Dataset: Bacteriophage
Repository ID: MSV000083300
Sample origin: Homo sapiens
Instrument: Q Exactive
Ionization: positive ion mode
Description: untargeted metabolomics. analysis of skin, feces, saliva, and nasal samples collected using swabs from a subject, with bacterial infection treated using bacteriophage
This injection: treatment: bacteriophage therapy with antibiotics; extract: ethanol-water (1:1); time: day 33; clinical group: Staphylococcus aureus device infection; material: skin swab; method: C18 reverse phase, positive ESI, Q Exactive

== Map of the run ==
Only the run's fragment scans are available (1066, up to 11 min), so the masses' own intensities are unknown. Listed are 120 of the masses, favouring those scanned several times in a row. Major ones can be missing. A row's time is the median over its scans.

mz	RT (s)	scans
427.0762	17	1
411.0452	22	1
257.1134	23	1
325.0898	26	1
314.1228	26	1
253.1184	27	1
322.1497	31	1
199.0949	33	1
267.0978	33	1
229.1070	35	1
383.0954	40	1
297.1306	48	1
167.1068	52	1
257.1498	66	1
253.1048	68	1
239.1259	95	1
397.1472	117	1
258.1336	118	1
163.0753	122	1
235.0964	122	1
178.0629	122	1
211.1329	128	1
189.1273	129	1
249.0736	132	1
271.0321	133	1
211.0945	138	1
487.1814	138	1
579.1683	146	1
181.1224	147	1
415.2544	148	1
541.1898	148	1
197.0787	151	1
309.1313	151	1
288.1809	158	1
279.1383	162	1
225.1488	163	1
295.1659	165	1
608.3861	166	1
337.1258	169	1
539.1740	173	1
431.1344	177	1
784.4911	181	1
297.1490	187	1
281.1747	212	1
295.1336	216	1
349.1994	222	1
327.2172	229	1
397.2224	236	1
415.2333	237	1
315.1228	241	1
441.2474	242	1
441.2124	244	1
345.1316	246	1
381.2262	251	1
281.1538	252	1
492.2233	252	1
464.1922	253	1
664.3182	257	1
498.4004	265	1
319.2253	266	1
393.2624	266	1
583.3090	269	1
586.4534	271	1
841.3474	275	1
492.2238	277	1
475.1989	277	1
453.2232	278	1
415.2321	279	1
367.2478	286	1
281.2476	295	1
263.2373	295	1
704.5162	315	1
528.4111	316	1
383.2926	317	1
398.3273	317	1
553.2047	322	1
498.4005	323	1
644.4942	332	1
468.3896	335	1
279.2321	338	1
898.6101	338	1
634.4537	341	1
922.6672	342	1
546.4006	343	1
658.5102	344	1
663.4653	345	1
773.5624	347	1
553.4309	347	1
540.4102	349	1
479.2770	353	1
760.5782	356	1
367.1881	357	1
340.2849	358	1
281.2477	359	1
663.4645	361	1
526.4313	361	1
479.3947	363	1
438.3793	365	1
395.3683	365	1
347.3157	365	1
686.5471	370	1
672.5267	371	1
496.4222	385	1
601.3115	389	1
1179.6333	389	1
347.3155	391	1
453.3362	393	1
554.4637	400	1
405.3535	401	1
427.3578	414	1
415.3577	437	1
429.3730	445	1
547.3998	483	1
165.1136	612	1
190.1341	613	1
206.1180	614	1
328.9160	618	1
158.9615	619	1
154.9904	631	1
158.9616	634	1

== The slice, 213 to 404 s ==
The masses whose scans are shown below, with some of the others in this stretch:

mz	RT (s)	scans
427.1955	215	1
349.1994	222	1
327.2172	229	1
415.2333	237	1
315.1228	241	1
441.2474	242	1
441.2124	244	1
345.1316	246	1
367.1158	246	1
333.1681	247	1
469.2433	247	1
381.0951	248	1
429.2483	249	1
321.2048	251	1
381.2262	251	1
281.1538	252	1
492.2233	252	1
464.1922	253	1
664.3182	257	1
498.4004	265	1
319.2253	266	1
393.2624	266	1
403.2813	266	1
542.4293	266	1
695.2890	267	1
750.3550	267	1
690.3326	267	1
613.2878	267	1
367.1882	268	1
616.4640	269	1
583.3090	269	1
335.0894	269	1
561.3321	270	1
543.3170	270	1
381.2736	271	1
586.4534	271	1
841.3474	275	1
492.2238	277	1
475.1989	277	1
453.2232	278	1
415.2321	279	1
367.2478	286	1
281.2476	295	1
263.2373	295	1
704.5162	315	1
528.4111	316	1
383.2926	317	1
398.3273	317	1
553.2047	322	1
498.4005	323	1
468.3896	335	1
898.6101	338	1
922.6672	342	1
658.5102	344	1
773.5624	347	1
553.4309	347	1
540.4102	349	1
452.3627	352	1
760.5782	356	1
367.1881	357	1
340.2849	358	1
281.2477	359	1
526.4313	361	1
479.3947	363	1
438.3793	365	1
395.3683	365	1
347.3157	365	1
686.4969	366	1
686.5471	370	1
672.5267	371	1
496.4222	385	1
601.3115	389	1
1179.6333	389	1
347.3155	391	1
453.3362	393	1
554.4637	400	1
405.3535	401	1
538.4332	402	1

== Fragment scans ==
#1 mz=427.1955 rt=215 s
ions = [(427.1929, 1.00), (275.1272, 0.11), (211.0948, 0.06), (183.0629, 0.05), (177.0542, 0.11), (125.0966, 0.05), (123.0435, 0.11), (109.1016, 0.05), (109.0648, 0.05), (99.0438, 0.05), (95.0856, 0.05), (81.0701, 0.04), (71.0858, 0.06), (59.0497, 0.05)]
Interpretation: By mass alone: 125.0966 C8H13O+, 109.1016 C8H13+, 109.0648 C7H9O+, 99.0438 C5H7O2+, 95.0856 C7H11+, 81.0701 C6H9+, 71.0858 C5H11+, 59.0497 C3H7O+. Formula: undetermined. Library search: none.

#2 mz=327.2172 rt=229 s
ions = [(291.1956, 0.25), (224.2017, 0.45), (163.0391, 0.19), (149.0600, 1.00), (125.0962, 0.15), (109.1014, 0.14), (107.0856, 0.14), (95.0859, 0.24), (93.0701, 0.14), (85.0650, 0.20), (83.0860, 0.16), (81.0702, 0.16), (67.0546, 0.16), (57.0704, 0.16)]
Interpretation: C18H31O5+; most likely C18H30O5 as [M+H]+. No structure assigned. This scan alone may not settle the call.
Annotated peaks:
  291.1956: C18H27O3+
  163.0391: C9H7O3+
  149.0600: C9H9O2+
  125.0962: C8H13O+
  109.1014: C8H13+
  107.0856: C8H11+
  95.0859: C7H11+
  93.0701: C7H9+
  85.0650: C5H9O+
  83.0860: C6H11+
  81.0702: C6H9+
  67.0546: C5H7+
  57.0704: C4H9+

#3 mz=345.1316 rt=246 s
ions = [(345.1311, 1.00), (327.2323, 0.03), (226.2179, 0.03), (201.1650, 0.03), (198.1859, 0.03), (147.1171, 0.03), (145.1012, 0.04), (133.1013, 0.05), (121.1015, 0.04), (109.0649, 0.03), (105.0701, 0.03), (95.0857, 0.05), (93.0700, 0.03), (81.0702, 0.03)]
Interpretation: Ion formula probably C17H22NaO6+. This ion alone may not settle the call.
Annotated peaks:
  345.1311: C17H22NaO6+ precursor
  147.1171: C11H15+
  145.1012: C11H13+
  133.1013: C10H13+
  121.1015: C9H13+
  109.0649: C7H9O+
  105.0701: C8H9+
  95.0857: C7H11+
  93.0700: C7H9+
  81.0702: C6H9+

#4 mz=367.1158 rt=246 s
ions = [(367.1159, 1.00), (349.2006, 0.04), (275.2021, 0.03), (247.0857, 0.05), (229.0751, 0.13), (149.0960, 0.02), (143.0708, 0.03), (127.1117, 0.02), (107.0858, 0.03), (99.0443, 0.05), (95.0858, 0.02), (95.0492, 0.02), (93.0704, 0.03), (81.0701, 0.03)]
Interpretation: Ion formula probably C19H20NaO6+. This scan alone may not settle the call.
Annotated peaks:
  367.1159: C19H20NaO6+ precursor
  149.0960: C10H13O+
  143.0708: C7H11O3+
  127.1117: C8H15O+
  107.0858: C8H11+
  99.0443: C5H7O2+
  95.0858: C7H11+
  95.0492: C6H7O+
  93.0704: C7H9+
  81.0701: C6H9+

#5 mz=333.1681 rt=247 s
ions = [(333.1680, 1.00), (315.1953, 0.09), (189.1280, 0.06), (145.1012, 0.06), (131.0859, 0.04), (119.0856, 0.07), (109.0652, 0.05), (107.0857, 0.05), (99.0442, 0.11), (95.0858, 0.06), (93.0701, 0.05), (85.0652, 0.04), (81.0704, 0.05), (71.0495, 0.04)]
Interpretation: Ion formula probably C17H26NaO5+. This scan alone may not settle the call.
Annotated peaks:
  333.1680: C17H26NaO5+ precursor
  189.1280: C13H17O+
  145.1012: C11H13+
  131.0859: C10H11+
  119.0856: C9H11+
  109.0652: C7H9O+
  107.0857: C8H11+
  99.0442: C5H7O2+
  95.0858: C7H11+
  93.0701: C7H9+
  85.0652: C5H9O+
  81.0704: C6H9+
  71.0495: C4H7O+

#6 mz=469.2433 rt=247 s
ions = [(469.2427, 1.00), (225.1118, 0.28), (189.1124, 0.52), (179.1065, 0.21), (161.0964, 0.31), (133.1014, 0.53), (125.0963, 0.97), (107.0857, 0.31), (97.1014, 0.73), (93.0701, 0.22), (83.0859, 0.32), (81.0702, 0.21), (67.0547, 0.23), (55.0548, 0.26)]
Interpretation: Ion formula probably C24H37O9+.
Annotated peaks:
  469.2427: C24H37O9+ precursor
  225.1118: C12H17O4+
  189.1124: C9H17O4+
  179.1065: C11H15O2+
  161.0964: C11H13O+
  133.1014: C10H13+
  125.0963: C8H13O+
  107.0857: C8H11+
  97.1014: C7H13+
  93.0701: C7H9+
  83.0859: C6H11+
  81.0702: C6H9+
  67.0547: C5H7+
  55.0548: C4H7+

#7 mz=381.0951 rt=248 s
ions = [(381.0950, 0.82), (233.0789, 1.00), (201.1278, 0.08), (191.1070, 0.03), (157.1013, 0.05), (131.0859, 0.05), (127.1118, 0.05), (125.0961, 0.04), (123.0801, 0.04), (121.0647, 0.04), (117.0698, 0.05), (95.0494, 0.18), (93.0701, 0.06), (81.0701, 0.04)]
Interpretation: C19H18NaO7+; most likely C19H18O7 as [M+Na]+. No structure assigned. This scan alone may not settle the call.
Annotated peaks:
  381.0950: C19H18NaO7+ precursor
  233.0789: C11H14NaO4+
  157.1013: C12H13+
  131.0859: C10H11+
  117.0698: C9H9+
  95.0494: C6H7O+
  93.0701: C7H9+

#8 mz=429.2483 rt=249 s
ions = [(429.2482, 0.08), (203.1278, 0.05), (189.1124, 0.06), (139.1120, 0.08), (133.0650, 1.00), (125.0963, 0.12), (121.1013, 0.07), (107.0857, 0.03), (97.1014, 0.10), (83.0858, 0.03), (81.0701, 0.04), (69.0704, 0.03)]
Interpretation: C22H37O8+; most likely C22H36O8 as [M+H]+. No structure assigned. This scan alone may not settle the call.
Annotated peaks:
  429.2482: C22H37O8+ precursor
  203.1278: C10H19O4+
  189.1124: C9H17O4+
  139.1120: C9H15O+
  133.0650: C9H9O+
  125.0963: C8H13O+
  121.1013: C9H13+
  97.1014: C7H13+
  81.0701: C6H9+

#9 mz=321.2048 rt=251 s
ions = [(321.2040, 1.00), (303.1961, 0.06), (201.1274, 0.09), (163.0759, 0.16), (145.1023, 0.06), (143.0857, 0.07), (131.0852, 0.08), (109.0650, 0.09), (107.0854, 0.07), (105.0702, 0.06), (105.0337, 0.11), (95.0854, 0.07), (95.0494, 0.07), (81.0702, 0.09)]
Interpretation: By mass alone: 143.0857 C11H11+, 109.0650 C7H9O+, 107.0854 C8H11+, 105.0702 C8H9+, 95.0854 C7H11+, 95.0494 C6H7O+, 81.0702 C6H9+. Formula: undetermined. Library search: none.

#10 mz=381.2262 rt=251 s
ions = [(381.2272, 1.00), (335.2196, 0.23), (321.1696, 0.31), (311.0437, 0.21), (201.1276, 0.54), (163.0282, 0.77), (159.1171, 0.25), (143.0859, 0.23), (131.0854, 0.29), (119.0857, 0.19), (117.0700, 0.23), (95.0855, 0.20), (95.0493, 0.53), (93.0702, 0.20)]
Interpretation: Neutral losses: CH2O2 to 335.2196. By mass alone: 159.1171 C12H15+, 143.0859 C11H11+, 131.0854 C10H11+, 119.0857 C9H11+, 117.0700 C9H9+, 95.0855 C7H11+, 95.0493 C6H7O+, 93.0702 C7H9+. Formula: undetermined. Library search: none.

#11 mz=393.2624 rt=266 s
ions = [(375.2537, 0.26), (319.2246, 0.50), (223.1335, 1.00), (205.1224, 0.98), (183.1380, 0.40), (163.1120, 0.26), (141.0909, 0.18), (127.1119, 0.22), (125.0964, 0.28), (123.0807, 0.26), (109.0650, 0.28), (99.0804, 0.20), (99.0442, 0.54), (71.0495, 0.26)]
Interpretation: By mass alone: 163.1120 C11H15O+, 141.0909 C8H13O2+, 127.1119 C8H15O+, 125.0964 C8H13O+, 123.0807 C8H11O+, 109.0650 C7H9O+, 99.0804 C6H11O+, 99.0442 C5H7O2+, 71.0495 C4H7O+. Candidate ion formulas, none certain: C21H38NaO5+ 0.12. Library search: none.

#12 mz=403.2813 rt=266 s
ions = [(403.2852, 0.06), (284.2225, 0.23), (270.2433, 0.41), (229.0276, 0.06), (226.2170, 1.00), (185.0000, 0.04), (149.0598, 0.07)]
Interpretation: C20H39N2O6+; most likely C20H38N2O6 as [M+H]+. No structure assigned.
Annotated peaks:
  403.2852: C20H39N2O6+ precursor
  284.2225: C16H30NO3+
  270.2433: C16H32NO2+
  226.2170: C14H28NO+
  149.0598: C9H9O2+
Chance of each structure for C20H38N2O6 [M+H]+:
  0.28 CCCCCCCCCCCC(=O)N(CCO)CCN(CC(=O)O)CC(=O)O
  0.08 CCCCCCCCCCCC(=O)NCCN(CCOCC(=O)O)CC(=O)O
  0.64 something else

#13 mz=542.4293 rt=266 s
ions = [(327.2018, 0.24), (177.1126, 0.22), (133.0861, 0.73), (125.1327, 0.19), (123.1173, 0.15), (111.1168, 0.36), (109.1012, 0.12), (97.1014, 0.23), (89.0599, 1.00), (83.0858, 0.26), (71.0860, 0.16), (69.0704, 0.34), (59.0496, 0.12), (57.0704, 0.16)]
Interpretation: C27H60NO9+; most likely C27H56O9 as [M+NH4]+. No structure assigned. Class: Organooxygen compounds.
Annotated peaks:
  327.2018: C14H31O8+
  177.1126: C8H17O4+
  133.0861: C6H13O3+
  125.1327: C9H17+
  123.1173: C9H15+
  111.1168: C8H15+
  109.1012: C8H13+
  97.1014: C7H13+
  89.0599: C4H9O2+
  83.0858: C6H11+
  71.0860: C5H11+
  69.0704: C5H9+
  59.0496: C3H7O+
  57.0704: C4H9+
Chance of each structure for C27H56O9 [M+NH4]+:
  0.09 CCCCCCCCCCCC(O)COCCOCCOCCOCCOCCOCCOCCO (in silico)
  0.05 CCCCCCCCCCCCOCOCCOCCOCCOCCOCCOCCOCCO
  0.86 something else

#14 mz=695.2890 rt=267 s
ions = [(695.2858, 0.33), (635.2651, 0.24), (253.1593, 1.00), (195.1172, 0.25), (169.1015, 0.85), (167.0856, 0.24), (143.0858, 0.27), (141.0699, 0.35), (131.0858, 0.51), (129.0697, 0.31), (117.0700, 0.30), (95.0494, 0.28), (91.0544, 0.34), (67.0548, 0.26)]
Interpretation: C32H48NaO15+; most likely C32H48O15 as [M+Na]+. No structure assigned. This ion alone may not settle the call.
Annotated peaks:
  695.2858: C32H48NaO15+ precursor
  253.1593: C18H21O+
  195.1172: C15H15+
  169.1015: C13H13+
  167.0856: C13H11+
  143.0858: C11H11+
  141.0699: C11H9+
  131.0858: C10H11+
  129.0697: C10H9+
  117.0700: C9H9+
  95.0494: C6H7O+
  91.0544: C7H7+
  67.0548: C5H7+

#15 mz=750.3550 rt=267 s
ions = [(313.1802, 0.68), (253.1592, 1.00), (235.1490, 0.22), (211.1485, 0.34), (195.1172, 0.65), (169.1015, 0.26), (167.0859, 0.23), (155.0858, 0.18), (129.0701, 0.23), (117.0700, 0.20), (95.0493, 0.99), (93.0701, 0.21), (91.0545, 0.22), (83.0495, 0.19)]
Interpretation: C34H56NO17+; most likely C34H52O17 as [M+NH4]+. No structure assigned.
Annotated peaks:
  313.1802: C20H25O3+
  253.1592: C18H21O+
  235.1490: C18H19+
  211.1485: C16H19+
  195.1172: C15H15+
  169.1015: C13H13+
  167.0859: C13H11+
  155.0858: C12H11+
  129.0701: C10H9+
  117.0700: C9H9+
  95.0493: C6H7O+
  93.0701: C7H9+
  91.0545: C7H7+
  83.0495: C5H7O+

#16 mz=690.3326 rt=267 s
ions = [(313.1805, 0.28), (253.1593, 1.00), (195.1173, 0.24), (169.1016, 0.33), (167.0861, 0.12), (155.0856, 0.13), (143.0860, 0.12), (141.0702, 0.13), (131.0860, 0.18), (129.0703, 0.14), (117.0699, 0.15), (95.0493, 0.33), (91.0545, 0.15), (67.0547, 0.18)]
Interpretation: Appears at about the same time as scan 14, and the two masses fit one molecule, C32H48O15, as [M+Na]+ there and [M+NH4]+ here. That would make the ion C32H52NO15+.
Annotated peaks:
  313.1805: C20H25O3+
  253.1593: C18H21O+
  195.1173: C15H15+
  169.1016: C13H13+
  167.0861: C13H11+
  155.0856: C12H11+
  143.0860: C11H11+
  141.0702: C11H9+
  131.0860: C10H11+
  129.0703: C10H9+
  117.0699: C9H9+
  95.0493: C6H7O+
  91.0545: C7H7+
  67.0547: C5H7+

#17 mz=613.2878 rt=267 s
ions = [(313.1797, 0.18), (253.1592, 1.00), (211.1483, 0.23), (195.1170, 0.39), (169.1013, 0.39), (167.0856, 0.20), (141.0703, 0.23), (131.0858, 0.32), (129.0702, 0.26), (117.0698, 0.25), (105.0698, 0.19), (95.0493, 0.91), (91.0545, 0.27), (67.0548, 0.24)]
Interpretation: By mass alone: 169.1013 C13H13+, 141.0703 C11H9+, 131.0858 C10H11+, 129.0702 C10H9+, 117.0698 C9H9+, 105.0698 C8H9+, 95.0493 C6H7O+, 91.0545 C7H7+, 67.0548 C5H7+. Commonly read as 91.0545 (benzyl or tropylium), though other structures fit. Candidate ion formulas, none certain: C30H45O13+ 0.24. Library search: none. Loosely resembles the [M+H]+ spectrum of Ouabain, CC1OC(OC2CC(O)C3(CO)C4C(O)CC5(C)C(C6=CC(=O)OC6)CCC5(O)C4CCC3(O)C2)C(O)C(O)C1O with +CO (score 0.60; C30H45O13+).

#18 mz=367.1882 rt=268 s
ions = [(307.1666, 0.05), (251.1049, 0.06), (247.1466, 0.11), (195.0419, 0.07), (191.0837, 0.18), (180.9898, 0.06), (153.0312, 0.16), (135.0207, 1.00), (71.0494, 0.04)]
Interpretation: C16H32O7P+; most likely C16H31O7P as [M+H]+. No structure assigned. This ion alone may not settle the call.
Annotated peaks:
  307.1666: C14H28O5P+
  251.1049: C10H20O5P+
  247.1466: C12H24O3P+
  195.0419: C6H12O5P+
  191.0837: C8H16O3P+
  180.9898: C4H6O6P+
  153.0312: C4H10O4P+
  135.0207: C4H8O3P+
  71.0494: C4H7O+

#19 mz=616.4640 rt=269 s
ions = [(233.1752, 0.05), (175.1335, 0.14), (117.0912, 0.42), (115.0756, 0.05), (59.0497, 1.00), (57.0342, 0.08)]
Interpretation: Likely PPG (10), CC(O)COC(C)COC(C)COC(C)COC(C)COC(C)COC(C)COC(C)COC(C)COC(C)CO (C30H62O11, [M+NH4]+).
Annotated peaks:
  233.1752: C12H25O4+
  175.1335: C9H19O3+
  117.0912: C6H13O2+
  115.0756: C6H11O2+
  59.0497: C3H7O+
  57.0342: C3H5O+
Chance of each structure for C30H62O11 [M+NH4]+:
  0.81 PPG (10), CC(O)COC(C)COC(C)COC(C)COC(C)COC(C)COC(C)COC(C)COC(C)COC(C)CO
  0.06 CC(O)COC(C)COC(C)COC(C)COC(C)COCC(C)OCC(C)OCC(C)OCC(C)OCC(C)O
  0.13 something else

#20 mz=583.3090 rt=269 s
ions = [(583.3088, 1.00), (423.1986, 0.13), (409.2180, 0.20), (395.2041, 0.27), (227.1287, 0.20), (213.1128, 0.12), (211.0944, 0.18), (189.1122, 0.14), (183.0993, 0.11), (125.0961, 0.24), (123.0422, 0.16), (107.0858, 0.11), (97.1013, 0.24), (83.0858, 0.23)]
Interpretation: Ion formula probably C28H48NaO11+.
Annotated peaks:
  583.3088: C28H48NaO11+ precursor
  423.1986: C20H32NaO8+
  395.2041: C19H32NaO7+
  227.1287: C12H19O4+
  213.1128: C11H17O4+
  211.0944: C9H16NaO4+
  189.1122: C9H17O4+
  183.0993: C8H16NaO3+
  125.0961: C8H13O+
  123.0422: C5H8NaO2+
  107.0858: C8H11+
  97.1013: C7H13+
  83.0858: C6H11+

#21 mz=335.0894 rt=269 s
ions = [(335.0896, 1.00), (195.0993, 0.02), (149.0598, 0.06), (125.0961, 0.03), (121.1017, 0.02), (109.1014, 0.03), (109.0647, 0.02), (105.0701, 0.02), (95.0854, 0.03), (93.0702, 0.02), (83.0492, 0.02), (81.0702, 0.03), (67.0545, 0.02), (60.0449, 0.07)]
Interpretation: Ion formula probably C18H16NaO5+. This ion alone may not settle the call.
Annotated peaks:
  335.0896: C18H16NaO5+ precursor
  149.0598: C9H9O2+
  109.0647: C7H9O+
  105.0701: C8H9+
  95.0854: C7H11+
  93.0702: C7H9+
  83.0492: C5H7O+
  81.0702: C6H9+
  67.0545: C5H7+

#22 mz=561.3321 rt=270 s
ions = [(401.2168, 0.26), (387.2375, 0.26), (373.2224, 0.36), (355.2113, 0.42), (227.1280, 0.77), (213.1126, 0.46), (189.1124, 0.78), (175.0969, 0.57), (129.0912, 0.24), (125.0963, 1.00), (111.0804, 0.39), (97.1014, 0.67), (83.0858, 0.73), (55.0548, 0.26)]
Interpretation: By mass alone: 129.0912 C7H13O2+, 125.0963 C8H13O+, 111.0804 C7H11O+, 97.1014 C7H13+, 83.0858 C6H11+, 55.0548 C4H7+. Formula: undetermined. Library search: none.

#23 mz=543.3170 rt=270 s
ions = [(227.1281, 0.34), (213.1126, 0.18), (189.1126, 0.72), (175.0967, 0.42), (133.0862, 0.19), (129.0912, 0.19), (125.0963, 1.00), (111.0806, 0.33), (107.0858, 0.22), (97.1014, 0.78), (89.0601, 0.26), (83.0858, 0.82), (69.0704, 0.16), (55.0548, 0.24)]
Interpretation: Ion formula probably C28H47O10+. This scan alone may not settle the call.
Annotated peaks:
  227.1281: C12H19O4+
  213.1126: C11H17O4+
  189.1126: C9H17O4+
  175.0967: C8H15O4+
  133.0862: C6H13O3+
  129.0912: C7H13O2+
  125.0963: C8H13O+
  111.0806: C7H11O+
  107.0858: C8H11+
  97.1014: C7H13+
  89.0601: C4H9O2+
  83.0858: C6H11+
  69.0704: C5H9+
  55.0548: C4H7+

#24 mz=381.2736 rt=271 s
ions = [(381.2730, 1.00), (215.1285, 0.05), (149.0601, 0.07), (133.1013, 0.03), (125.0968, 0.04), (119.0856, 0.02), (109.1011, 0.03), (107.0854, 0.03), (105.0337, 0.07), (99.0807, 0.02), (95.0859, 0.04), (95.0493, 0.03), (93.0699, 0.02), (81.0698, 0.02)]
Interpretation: Ion formula probably C19H38N2NaO4+. This ion alone may not settle the call.
Annotated peaks:
  381.2730: C19H38N2NaO4+ precursor
  215.1285: C11H19O4+
  149.0601: C9H9O2+
  133.1013: C10H13+
  125.0968: C8H13O+
  119.0856: C9H11+
  109.1011: C8H13+
  107.0854: C8H11+
  105.0337: C7H5O+
  99.0807: C6H11O+
  95.0859: C7H11+
  95.0493: C6H7O+
  93.0699: C7H9+
  81.0698: C6H9+

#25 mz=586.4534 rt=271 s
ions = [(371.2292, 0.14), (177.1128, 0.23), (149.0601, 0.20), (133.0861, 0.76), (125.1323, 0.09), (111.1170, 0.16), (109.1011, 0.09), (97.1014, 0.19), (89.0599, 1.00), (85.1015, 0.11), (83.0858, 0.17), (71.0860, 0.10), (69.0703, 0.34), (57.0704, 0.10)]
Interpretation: C29H64NO10+; most likely C29H60O10 as [M+NH4]+. No structure assigned.
Annotated peaks:
  371.2292: C16H35O9+
  177.1128: C8H17O4+
  149.0601: C9H9O2+
  133.0861: C6H13O3+
  125.1323: C9H17+
  111.1170: C8H15+
  109.1011: C8H13+
  97.1014: C7H13+
  89.0599: C4H9O2+
  85.1015: C6H13+
  83.0858: C6H11+
  71.0860: C5H11+
  69.0703: C5H9+
  57.0704: C4H9+
Chance of each structure for C29H60O10 [M+NH4]+:
  0.11 CCCCCCCCCCCC(O)COCCOCCOCCOCCOCCOCCOCCOCCO (in silico)
  0.05 CCCCCCCCCCCOCCOCCOCCOCCOCCOCCOCCOCCOCCO
  0.84 something else

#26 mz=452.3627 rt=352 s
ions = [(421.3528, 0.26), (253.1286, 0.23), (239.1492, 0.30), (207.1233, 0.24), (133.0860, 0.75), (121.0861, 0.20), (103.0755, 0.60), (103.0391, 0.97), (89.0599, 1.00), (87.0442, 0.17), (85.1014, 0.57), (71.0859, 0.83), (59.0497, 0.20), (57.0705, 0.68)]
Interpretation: By mass alone: 133.0860 C6H13O3+, 121.0861 C5H13O3+, 103.0755 C5H11O2+, 103.0391 C4H7O3+, 89.0599 C4H9O2+, 87.0442 C4H7O2+, 85.1014 C6H13+, 71.0859 C5H11+, 59.0497 C3H7O+. Commonly read as 133.0860 (polyethylene glycol unit), 89.0599 (polyethylene glycol unit), though other structures fit. Formula: undetermined. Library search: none.

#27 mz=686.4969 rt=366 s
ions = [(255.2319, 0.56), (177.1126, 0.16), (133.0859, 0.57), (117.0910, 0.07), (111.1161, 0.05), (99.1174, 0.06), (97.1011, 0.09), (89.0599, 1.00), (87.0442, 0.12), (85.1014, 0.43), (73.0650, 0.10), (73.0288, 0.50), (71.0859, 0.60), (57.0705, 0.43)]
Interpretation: By mass alone: 133.0859 C6H13O3+, 117.0910 C6H13O2+, 99.1174 C7H15+, 97.1011 C7H13+, 89.0599 C4H9O2+, 87.0442 C4H7O2+, 85.1014 C6H13+, 73.0650 C4H9O+, 73.0288 C3H5O2+, 71.0859 C5H11+. Commonly read as 133.0859 (polyethylene glycol unit), 89.0599 (polyethylene glycol unit), though other structures fit. Candidate ion formulas, none certain: C34H73NO10P+ 0.18. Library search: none.

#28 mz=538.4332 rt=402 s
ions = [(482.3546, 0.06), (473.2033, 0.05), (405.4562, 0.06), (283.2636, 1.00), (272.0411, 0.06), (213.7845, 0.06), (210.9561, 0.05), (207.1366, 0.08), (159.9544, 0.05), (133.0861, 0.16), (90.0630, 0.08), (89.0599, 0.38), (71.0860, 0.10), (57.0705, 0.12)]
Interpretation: By mass alone: 133.0861 C6H13O3+, 89.0599 C4H9O2+, 71.0860 C5H11+. Commonly read as 133.0861 (polyethylene glycol unit), 89.0599 (polyethylene glycol unit), though other structures fit. Candidate ion formulas, none certain: C28H60NO8+ 0.11. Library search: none.

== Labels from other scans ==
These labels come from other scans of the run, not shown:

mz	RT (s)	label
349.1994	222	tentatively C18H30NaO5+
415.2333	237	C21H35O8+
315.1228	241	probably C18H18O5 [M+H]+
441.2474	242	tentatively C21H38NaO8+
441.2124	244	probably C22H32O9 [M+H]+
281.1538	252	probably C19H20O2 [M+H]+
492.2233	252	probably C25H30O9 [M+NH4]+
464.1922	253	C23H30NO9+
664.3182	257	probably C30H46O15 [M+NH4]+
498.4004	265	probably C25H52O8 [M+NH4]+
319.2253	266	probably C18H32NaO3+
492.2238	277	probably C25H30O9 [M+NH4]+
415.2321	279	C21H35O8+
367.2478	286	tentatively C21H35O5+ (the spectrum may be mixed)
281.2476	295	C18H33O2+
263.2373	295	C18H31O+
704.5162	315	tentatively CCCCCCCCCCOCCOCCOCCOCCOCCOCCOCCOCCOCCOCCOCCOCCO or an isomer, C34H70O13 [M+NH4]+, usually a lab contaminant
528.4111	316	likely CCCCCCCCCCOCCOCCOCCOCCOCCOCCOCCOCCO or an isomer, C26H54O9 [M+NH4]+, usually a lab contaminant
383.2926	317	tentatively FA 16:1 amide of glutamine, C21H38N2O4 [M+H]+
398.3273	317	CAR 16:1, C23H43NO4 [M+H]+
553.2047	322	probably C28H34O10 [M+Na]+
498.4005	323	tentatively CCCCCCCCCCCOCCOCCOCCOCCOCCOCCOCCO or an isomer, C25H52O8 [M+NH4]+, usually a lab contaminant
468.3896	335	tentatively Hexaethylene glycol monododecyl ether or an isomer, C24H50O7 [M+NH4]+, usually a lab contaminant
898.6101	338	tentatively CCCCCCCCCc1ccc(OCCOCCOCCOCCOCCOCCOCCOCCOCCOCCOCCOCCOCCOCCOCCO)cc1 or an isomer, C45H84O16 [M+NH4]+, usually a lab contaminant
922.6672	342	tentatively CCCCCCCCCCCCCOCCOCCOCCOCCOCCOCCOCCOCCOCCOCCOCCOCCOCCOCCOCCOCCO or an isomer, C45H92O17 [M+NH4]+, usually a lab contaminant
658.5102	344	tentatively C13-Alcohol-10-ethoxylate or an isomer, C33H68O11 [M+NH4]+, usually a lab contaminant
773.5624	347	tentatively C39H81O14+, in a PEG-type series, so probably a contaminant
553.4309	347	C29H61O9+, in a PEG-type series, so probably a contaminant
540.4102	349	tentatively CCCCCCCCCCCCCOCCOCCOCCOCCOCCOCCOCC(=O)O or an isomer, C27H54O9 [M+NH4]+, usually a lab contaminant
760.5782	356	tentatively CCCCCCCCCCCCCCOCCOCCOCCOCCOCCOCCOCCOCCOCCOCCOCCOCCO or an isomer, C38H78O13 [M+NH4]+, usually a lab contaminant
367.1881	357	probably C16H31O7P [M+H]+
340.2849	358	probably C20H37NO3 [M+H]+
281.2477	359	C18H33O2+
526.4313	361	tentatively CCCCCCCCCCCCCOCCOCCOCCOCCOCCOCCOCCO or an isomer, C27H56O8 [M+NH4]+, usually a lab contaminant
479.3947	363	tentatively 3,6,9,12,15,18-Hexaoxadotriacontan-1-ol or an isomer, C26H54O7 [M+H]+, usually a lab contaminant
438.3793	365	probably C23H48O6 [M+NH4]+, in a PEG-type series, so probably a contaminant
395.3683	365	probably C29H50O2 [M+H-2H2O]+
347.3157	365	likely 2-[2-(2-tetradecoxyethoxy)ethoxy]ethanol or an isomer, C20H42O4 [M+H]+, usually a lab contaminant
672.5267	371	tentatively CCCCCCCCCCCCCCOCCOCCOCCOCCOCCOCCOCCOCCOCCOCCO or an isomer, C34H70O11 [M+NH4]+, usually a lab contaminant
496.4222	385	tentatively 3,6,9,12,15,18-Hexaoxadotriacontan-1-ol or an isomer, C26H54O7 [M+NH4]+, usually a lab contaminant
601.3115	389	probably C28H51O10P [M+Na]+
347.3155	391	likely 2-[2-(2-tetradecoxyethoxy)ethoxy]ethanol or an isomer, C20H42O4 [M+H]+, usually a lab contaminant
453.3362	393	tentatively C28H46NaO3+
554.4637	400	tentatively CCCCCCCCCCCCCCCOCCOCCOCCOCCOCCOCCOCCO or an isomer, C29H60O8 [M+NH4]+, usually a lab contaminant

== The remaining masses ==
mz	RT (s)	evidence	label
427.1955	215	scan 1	unassigned
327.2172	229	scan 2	probably C18H30O5 [M+H]+
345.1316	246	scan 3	tentatively C17H22NaO6+
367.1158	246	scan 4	tentatively C19H20NaO6+
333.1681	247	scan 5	tentatively C17H26NaO5+
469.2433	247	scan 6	tentatively C24H37O9+
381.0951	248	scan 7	probably C19H18O7 [M+Na]+
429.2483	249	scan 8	probably C22H36O8 [M+H]+
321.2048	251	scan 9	unassigned
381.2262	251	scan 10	unassigned
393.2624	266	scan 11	unassigned
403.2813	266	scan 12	probably C20H38N2O6 [M+H]+
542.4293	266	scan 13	probably C27H56O9 [M+NH4]+
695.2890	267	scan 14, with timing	probably [M+Na]+ of the molecule that gives 690.3326 (C32H48O15)
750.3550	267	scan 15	probably C34H52O17 [M+NH4]+
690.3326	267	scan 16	probably C32H48O15 [M+NH4]+
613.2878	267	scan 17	unassigned
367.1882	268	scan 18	probably C16H31O7P [M+H]+
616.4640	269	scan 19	likely PPG (10), C30H62O11 [M+NH4]+, usually a lab contaminant
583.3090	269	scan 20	tentatively C28H48NaO11+
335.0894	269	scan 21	tentatively C18H16NaO5+
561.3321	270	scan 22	unassigned
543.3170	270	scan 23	tentatively C28H47O10+
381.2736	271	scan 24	tentatively C19H38N2NaO4+
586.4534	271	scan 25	probably C29H60O10 [M+NH4]+
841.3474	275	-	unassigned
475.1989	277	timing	probably [M+H]+ of the molecule that gives 492.2238 (C25H30O9)
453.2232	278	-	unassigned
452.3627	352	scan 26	unassigned
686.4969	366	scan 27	unassigned
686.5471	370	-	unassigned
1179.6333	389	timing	probably [2M+Na]+ of the molecule that gives 601.3115 (C28H51O10P)
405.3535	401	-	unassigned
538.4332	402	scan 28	unassigned

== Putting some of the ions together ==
- At 267 s, 2 masses probably come from one molecule, C32H48O15: 690.3326 [M+NH4]+ and 695.2890 [M+Na]+.
- At 277 s, 2 masses probably come from one molecule, C25H30O9: 492.2238 [M+NH4]+ and 475.1989 [M+H]+.
- At 389 s, 2 masses probably come from one molecule, C28H51O10P: 601.3115 [M+Na]+ and 1179.6333 [2M+Na]+.